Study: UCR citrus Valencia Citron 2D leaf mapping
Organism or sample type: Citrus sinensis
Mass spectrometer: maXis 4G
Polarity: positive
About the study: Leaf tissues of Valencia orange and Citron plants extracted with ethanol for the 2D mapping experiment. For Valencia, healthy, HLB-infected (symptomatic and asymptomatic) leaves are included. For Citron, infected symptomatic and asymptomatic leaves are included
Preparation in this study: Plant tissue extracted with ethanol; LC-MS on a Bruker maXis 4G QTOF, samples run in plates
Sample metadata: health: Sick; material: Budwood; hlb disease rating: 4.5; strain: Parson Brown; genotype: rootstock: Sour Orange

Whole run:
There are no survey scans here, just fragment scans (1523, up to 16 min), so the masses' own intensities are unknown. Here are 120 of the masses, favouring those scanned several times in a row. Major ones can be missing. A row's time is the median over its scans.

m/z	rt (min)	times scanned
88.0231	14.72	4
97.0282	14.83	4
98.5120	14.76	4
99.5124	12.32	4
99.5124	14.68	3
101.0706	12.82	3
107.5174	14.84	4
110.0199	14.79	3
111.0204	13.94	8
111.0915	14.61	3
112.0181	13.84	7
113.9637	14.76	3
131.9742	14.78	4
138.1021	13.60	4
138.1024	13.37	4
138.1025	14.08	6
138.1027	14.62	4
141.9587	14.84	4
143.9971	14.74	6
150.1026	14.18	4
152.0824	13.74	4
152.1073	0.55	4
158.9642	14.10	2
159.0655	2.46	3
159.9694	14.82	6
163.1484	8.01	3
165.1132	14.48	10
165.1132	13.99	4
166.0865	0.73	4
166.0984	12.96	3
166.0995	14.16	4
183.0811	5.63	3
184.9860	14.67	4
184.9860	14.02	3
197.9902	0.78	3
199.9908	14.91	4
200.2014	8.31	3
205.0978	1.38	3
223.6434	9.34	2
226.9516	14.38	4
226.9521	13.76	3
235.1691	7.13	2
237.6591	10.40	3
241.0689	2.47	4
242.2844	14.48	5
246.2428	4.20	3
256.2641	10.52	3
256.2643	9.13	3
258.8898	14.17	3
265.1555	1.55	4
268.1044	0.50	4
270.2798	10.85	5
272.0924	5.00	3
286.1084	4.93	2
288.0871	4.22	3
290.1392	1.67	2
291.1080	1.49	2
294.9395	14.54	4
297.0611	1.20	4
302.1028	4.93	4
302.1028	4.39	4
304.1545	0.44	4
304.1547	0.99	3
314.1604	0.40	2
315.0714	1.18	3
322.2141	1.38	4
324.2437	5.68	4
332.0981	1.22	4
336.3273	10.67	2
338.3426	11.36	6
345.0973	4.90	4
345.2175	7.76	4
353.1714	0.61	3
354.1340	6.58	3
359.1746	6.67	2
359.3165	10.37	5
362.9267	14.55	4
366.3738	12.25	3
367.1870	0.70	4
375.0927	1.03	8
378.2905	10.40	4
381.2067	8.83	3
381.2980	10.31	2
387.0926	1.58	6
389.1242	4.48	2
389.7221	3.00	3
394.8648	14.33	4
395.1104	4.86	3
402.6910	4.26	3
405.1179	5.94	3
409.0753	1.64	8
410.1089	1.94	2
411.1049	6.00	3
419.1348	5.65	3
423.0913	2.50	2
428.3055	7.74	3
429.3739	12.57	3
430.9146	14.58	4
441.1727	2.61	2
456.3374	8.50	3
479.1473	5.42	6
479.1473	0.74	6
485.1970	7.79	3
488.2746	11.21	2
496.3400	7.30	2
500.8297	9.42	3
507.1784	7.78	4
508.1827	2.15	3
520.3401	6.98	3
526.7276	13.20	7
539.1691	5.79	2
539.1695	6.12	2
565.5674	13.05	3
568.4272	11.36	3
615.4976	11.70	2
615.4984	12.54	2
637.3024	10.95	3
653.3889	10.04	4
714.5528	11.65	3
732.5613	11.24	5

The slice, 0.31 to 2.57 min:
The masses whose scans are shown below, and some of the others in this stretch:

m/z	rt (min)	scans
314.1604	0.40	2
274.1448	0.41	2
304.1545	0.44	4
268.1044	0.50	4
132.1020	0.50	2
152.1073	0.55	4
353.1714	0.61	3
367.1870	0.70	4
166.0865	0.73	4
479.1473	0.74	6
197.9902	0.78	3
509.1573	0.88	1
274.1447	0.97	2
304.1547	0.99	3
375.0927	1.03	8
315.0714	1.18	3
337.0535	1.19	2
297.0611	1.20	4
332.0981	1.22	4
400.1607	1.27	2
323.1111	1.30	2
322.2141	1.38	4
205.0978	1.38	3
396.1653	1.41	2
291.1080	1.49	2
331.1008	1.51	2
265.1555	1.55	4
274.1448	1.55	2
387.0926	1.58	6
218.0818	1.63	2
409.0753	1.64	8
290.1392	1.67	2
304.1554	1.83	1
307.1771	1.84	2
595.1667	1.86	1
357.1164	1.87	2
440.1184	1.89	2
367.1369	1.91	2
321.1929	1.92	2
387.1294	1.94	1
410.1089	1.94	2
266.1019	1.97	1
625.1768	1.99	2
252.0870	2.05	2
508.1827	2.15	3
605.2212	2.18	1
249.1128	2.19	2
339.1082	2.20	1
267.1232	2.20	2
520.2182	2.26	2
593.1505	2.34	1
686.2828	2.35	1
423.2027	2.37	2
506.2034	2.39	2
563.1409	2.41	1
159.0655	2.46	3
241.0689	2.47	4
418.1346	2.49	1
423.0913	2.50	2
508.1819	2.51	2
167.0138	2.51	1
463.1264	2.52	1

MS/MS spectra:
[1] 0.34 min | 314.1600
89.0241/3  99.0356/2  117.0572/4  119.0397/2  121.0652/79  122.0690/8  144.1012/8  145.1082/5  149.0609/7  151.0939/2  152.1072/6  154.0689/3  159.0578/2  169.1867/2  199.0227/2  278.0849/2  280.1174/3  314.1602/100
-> Peaks explained: 149.0609 C9H9O2+, 144.1012 C7H14NO2+, 121.0652 C8H9O+. The ion is C15H24NO6+. Confidence 0.97.

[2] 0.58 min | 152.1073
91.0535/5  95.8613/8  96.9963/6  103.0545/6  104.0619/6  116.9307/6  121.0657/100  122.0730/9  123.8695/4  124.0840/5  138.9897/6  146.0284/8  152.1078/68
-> Peaks explained: 121.0657 C8H9O+, 103.0545 C8H7+, 91.0535 C7H7+. The ion is C9H14NO+. Confidence 1.00.

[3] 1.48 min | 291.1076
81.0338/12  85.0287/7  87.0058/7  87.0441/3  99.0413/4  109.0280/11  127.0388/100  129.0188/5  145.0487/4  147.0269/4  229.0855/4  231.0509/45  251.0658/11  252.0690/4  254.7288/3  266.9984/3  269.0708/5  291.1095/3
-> Assigned product ions: 231.0509 C9H11O7+, 127.0388 C6H7O3+. The ion is C12H19O8+. Confidence 1.00. Class: Organooxygen compounds.
Structure candidates for C12H20O9 [M+H-H2O]+, most likely first:
  0.18 CC(C)OC1OC(COC(=O)CC(=O)O)C(O)C(O)C1O (in silico)
  0.82 none of these

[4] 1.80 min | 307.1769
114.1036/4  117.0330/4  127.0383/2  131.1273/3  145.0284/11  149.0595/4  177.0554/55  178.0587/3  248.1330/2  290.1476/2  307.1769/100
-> The ion is C15H23N4O3+. Confidence 1.00. Class: Cinnamic acids and derivatives.

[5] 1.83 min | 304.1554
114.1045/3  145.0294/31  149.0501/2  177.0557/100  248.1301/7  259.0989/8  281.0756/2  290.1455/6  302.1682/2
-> Fragments: 248.1301 C14H18NO3+, 177.0557 C10H9O3+, 145.0294 C9H5O2+. The ion is C17H22NO4+. Confidence 0.99.

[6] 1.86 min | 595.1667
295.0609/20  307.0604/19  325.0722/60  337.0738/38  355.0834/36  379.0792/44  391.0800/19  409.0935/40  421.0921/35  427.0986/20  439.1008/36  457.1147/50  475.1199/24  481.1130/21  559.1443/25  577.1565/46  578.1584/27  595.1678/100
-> Fragments: 577.1565 C27H29O14+, 325.0722 C18H13O6+. Level 2: Vicenin 2 | C27H30O15 | [M+H]+ | O=c1cc(-c2ccc(O)cc2)oc2c(C3OC(CO)C(O)C(O)C3O)c(O)c(C3OC(CO)C(O)C(O)C3O)c(O)c12. Class: Flavonoids.

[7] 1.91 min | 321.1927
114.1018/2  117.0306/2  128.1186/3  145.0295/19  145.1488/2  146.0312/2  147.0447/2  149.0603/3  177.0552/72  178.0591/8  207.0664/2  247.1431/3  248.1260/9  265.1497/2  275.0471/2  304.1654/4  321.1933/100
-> Assigned product ions: 304.1654 C16H22N3O3+, 177.0552 C10H9O3+, 145.0295 C9H5O2+. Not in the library, but it fragments like Feruloyl agmatine (COc1cc(C=CC(=O)NCCCCN=C(N)N)ccc1O) offset by +14.0157 = +CH2. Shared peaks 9, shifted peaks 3. That gives C16H24N4O3 ([M+H]+). The scaffold is a hypothesis.

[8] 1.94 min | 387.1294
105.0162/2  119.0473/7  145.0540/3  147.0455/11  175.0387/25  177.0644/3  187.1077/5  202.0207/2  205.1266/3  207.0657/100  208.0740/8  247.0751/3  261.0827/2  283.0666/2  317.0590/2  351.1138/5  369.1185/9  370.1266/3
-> Fragment formulas: 369.1185 C17H21O9+, 207.0657 C11H11O4+, 175.0387 C10H7O3+. The ion is C17H23O10+. Confidence 1.00. Class: Cinnamic acids and derivatives.

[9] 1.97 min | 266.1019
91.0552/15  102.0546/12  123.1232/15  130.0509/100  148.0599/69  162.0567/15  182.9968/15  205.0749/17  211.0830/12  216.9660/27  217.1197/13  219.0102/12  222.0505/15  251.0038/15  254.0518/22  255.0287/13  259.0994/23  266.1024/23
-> Fragments: 148.0599 C5H10NO4+, 130.0509 C5H8NO3+, 102.0546 C4H8NO2+, 91.0552 C7H7+. C13H16NO5+; most likely C13H15NO5 as [M+H]+. No structure assigned. Confidence 0.92. Class: Carboxylic acids and derivatives.
Structure candidates for C13H15NO5 [M+H]+, most likely first:
  0.41 N-Phenylacetylglutamic acid, O=C(O)CCC(NC(=O)Cc1ccccc1)C(=O)O
  0.06 CC(C(=O)O)C(NC(=O)Cc1ccccc1)C(=O)O (in silico)
  0.53 none of these

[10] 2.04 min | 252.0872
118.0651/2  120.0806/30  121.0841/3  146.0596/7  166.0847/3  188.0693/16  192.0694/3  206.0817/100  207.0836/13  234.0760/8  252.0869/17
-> Peaks explained: 234.0760 C12H12NO4+, 206.0817 C11H12NO3+, 188.0693 C11H10NO2+, 146.0596 C9H8NO+, 120.0806 C8H10N+. The ion is C12H14NO5+. Confidence 1.00. Class: Carboxylic acids and derivatives.

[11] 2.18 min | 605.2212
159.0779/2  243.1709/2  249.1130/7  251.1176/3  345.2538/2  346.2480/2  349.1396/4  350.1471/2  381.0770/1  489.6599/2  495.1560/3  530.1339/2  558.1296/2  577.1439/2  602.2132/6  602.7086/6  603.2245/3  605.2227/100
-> Assigned ions: 349.1396 C20H22NaO4+, 249.1130 C14H17O4+, 243.1709 C15H24NaO+, 159.0779 C9H12NaO+. [M+Na]+ of C28H38O13; a weak lead is Lyoniresinol 9'-glucoside, COc1cc(C2c3c(cc(OC)c(O)c3OC)CC(CO)C2COC2OC(CO)C(O)C(O)C2O)cc(OC)c1O or something close to it.

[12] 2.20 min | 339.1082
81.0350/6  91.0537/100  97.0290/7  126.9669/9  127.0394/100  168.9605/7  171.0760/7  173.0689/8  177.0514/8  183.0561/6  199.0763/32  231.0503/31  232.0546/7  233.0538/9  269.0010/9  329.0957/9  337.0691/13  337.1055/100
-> Tentative composition C16H19O8+. A better scan would help confirm this. Confidence 0.74.

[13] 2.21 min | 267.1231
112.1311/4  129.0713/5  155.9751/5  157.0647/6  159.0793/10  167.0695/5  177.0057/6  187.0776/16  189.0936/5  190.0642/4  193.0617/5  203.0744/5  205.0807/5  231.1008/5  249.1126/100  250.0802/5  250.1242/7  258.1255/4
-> Mass differences fit H2O to 249.1126. Peaks explained: 249.1126 C14H17O4+, 231.1008 C14H15O3+, 167.0695 C9H11O3+, 159.0793 C11H11O+, 157.0647 C11H9O+. C14H19O5+; most likely C14H18O5 as [M+H]+. No structure assigned. Confidence 0.73.

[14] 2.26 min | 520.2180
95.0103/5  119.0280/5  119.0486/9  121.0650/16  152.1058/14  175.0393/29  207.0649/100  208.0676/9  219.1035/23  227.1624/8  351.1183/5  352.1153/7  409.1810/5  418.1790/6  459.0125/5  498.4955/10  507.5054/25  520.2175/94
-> C26H34NO10+; most likely C26H33NO10 as [M+H]+. No structure assigned. Confidence 0.92. Class: Cinnamic acids and derivatives. A better scan would help confirm this.
Structure candidates for C26H33NO10 [M+H]+, most likely first:
  0.19 CNCCc1ccc(OC2OC(COC(=O)C=Cc3cc(OC)c(O)c(OC)c3)C(O)C(O)C2O)cc1 (in silico)
  0.81 none of these

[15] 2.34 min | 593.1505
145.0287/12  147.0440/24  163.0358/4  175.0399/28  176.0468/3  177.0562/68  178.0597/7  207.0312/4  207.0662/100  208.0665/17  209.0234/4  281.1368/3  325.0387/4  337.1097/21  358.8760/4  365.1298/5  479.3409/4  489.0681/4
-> Assigned ions: 207.0662 C11H11O4+, 175.0399 C10H7O3+, 147.0440 C9H7O2+. C27H29O15+; most likely C27H28O15 as [M+H]+. No structure assigned. Confidence 0.93. Class: Organooxygen compounds.

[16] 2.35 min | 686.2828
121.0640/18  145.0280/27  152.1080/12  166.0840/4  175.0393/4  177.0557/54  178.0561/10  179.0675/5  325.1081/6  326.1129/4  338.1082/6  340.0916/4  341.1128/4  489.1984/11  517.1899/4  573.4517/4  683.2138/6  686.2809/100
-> C35H44NO13+; most likely C35H43NO13 as [M+H]+. No structure assigned. A better scan would help confirm this. Confidence 0.71.

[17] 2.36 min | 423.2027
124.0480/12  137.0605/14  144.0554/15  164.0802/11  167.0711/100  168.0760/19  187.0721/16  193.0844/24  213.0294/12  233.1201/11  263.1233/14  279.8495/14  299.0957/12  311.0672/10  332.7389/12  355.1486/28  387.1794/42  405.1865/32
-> Mass differences fit 2 H2O to 387.1794. Assigned product ions: 387.1794 C22H27O6+, 193.0844 C11H13O3+, 167.0711 C9H11O3+. Tentative composition C22H31O8+.

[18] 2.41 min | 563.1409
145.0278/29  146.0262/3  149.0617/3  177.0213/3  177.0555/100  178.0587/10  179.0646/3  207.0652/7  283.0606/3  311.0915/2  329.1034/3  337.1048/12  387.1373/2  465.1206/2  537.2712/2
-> Assigned product ions: 337.1048 C20H17O5+, 207.0652 C11H11O4+, 177.0555 C10H9O3+, 145.0278 C9H5O2+. Tentative composition C26H27O14+. Confidence 0.82.
Structure candidates for C26H26O14 [M+H]+, most likely first:
  0.26 COc1cc(C=CC(=O)OC(C(=O)O)C(O)C(OC(=O)C=Cc2ccc(O)c(OC)c2)C(O)C(=O)O)ccc1O
  0.09 COc1cc(C=CC(=O)OC(C(=O)O)C(O)C(O)C(OC(=O)C=Cc2ccc(O)c(OC)c2)C(=O)O)ccc1O (in silico)
  0.65 none of these

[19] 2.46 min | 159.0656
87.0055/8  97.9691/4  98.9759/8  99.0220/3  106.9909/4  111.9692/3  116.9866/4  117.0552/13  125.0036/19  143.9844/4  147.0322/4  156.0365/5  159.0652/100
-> Mass differences fit C2H2O to 117.0552. Tentative composition C7H11O4+. A better scan would help confirm this.

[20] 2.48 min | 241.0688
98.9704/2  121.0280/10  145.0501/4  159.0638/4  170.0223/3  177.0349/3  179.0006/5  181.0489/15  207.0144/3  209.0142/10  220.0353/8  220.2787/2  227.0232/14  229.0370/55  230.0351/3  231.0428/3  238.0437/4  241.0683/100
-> Mass differences fit C2H4O2 to 181.0489. Peaks explained: 181.0489 C9H9O4+, 145.0501 C6H9O4+, 121.0280 C7H5O2+. The ion is C9H14NaO6+.

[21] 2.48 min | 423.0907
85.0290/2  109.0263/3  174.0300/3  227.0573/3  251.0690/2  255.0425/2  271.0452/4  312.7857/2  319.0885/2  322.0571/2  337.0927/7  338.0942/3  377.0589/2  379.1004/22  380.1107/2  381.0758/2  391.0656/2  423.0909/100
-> Mass differences fit CO2 to 379.1004, C3H2O3 to 337.0927. C17H20NaO11+; most likely C17H20O11 as [M+Na]+. No structure assigned. A better scan would help confirm this. Confidence 0.76.

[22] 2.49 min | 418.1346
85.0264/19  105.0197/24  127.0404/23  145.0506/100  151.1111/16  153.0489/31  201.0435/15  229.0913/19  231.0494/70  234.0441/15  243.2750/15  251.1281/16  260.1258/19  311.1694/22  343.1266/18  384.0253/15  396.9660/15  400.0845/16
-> Appears at about the same time as scan 21, and together they fit one molecule, C17H20O11, as [M+Na]+ there and [M+NH4]+ here. That would make the ion C17H24NO11+.

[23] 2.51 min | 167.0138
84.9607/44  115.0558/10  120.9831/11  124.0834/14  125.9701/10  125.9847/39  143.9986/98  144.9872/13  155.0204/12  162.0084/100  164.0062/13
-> Reads as manganese adduct ion (MnC6H10NO+). Confidence 0.63.

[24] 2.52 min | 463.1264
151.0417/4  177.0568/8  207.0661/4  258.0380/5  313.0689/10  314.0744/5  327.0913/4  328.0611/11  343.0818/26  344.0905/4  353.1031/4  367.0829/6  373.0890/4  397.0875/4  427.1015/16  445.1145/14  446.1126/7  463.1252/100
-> Mass differences fit H2O to 445.1145. Fragments: 445.1145 C22H21O10+, 427.1015 C22H19O9+, 343.0818 C18H15O7+, 313.0689 C17H13O6+. Tentative composition C22H23O11+. Confidence 0.90. Class: Flavonoids. May be an in-source fragment.

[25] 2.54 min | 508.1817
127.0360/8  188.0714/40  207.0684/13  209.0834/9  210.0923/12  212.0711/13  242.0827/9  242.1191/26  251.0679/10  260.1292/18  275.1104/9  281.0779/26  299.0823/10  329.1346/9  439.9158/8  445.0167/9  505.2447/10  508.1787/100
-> C24H30NO11+; most likely C24H29NO11 as [M+H]+. No structure assigned. A better scan would help confirm this. Confidence 0.86.

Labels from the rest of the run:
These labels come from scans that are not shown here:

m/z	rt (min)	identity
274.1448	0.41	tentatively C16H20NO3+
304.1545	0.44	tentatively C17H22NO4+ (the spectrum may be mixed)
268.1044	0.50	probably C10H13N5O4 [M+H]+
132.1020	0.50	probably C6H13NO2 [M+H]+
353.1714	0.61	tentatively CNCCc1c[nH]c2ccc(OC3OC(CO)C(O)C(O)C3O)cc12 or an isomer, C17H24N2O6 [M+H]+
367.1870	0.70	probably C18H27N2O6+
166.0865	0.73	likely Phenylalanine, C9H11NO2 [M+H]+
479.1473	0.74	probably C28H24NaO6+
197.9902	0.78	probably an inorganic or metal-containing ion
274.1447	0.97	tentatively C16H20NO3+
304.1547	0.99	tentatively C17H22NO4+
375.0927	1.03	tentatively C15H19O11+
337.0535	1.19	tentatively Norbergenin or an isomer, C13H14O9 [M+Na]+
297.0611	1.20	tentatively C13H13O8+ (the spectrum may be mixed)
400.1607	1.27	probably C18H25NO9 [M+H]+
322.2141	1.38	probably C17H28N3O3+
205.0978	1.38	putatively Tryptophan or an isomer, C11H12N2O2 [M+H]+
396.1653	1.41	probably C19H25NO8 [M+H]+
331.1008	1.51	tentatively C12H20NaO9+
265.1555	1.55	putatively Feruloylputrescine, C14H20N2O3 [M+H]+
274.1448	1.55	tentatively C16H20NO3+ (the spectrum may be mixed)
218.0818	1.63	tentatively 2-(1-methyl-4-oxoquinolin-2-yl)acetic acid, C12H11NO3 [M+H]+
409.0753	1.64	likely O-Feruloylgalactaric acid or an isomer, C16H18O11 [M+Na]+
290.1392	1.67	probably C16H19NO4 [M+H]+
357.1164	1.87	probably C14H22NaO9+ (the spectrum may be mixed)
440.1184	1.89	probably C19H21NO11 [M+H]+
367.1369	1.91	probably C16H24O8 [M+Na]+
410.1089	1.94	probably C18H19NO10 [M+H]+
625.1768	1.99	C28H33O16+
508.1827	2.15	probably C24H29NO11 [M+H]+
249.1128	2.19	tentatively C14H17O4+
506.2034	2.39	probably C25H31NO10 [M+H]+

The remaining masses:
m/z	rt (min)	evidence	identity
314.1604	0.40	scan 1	C15H24NO6+
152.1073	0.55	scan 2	C9H14NO+
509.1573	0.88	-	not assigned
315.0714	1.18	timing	probably [M+H]+ of the molecule that gives 337.0535 (tentatively Norbergenin or an isomer)
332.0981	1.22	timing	probably [M+NH4]+ of the molecule that gives 337.0535 (tentatively Norbergenin or an isomer)
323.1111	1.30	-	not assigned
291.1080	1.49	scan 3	C12H19O8+
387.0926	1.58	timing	probably [M+H]+ of the molecule that gives 409.0753 (likely O-Feruloylgalactaric acid or an isomer)
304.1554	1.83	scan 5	C17H22NO4+
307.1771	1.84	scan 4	C15H23N4O3+
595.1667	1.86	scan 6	putatively Vicenin 2, C27H30O15 [M+H]+
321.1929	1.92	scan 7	probably C16H24N4O3 [M+H]+
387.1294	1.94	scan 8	C17H23O10+
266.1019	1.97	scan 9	probably C13H15NO5 [M+H]+
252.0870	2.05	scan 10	C12H14NO5+
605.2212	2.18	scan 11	tentatively Lyoniresinol 9'-glucoside or an isomer, C28H38O13 [M+Na]+
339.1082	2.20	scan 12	tentatively C16H19O8+
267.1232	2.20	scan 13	probably C14H18O5 [M+H]+
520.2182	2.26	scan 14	probably C26H33NO10 [M+H]+
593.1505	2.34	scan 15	probably C27H28O15 [M+H]+
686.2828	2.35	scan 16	probably C35H43NO13 [M+H]+
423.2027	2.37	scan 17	tentatively C22H31O8+
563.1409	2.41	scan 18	tentatively C26H27O14+
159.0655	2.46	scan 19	tentatively C7H11O4+
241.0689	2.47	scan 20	probably C9H14NaO6+
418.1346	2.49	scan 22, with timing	probably [M+NH4]+ of the molecule that gives 423.0913 (C17H20O11)
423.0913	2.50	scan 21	probably C17H20O11 [M+Na]+
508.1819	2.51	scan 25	probably C24H29NO11 [M+H]+
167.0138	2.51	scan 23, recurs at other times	probably a manganese adduct ion (perhaps background, or a peak's tail)
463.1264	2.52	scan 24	tentatively C22H23O11+

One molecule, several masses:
- At 1.19 min, 3 masses probably come from one molecule, tentatively Norbergenin or an isomer (C13H14O9): 337.0535 [M+Na]+, 315.0714 [M+H]+ and 332.0981 [M+NH4]+.
- At 1.64 min, 2 masses probably come from one molecule, likely O-Feruloylgalactaric acid or an isomer (C16H18O11): 409.0753 [M+Na]+ and 387.0926 [M+H]+.
- At 2.50 min, 2 masses probably come from one molecule, C17H20O11: 423.0913 [M+Na]+ and 418.1346 [M+NH4]+.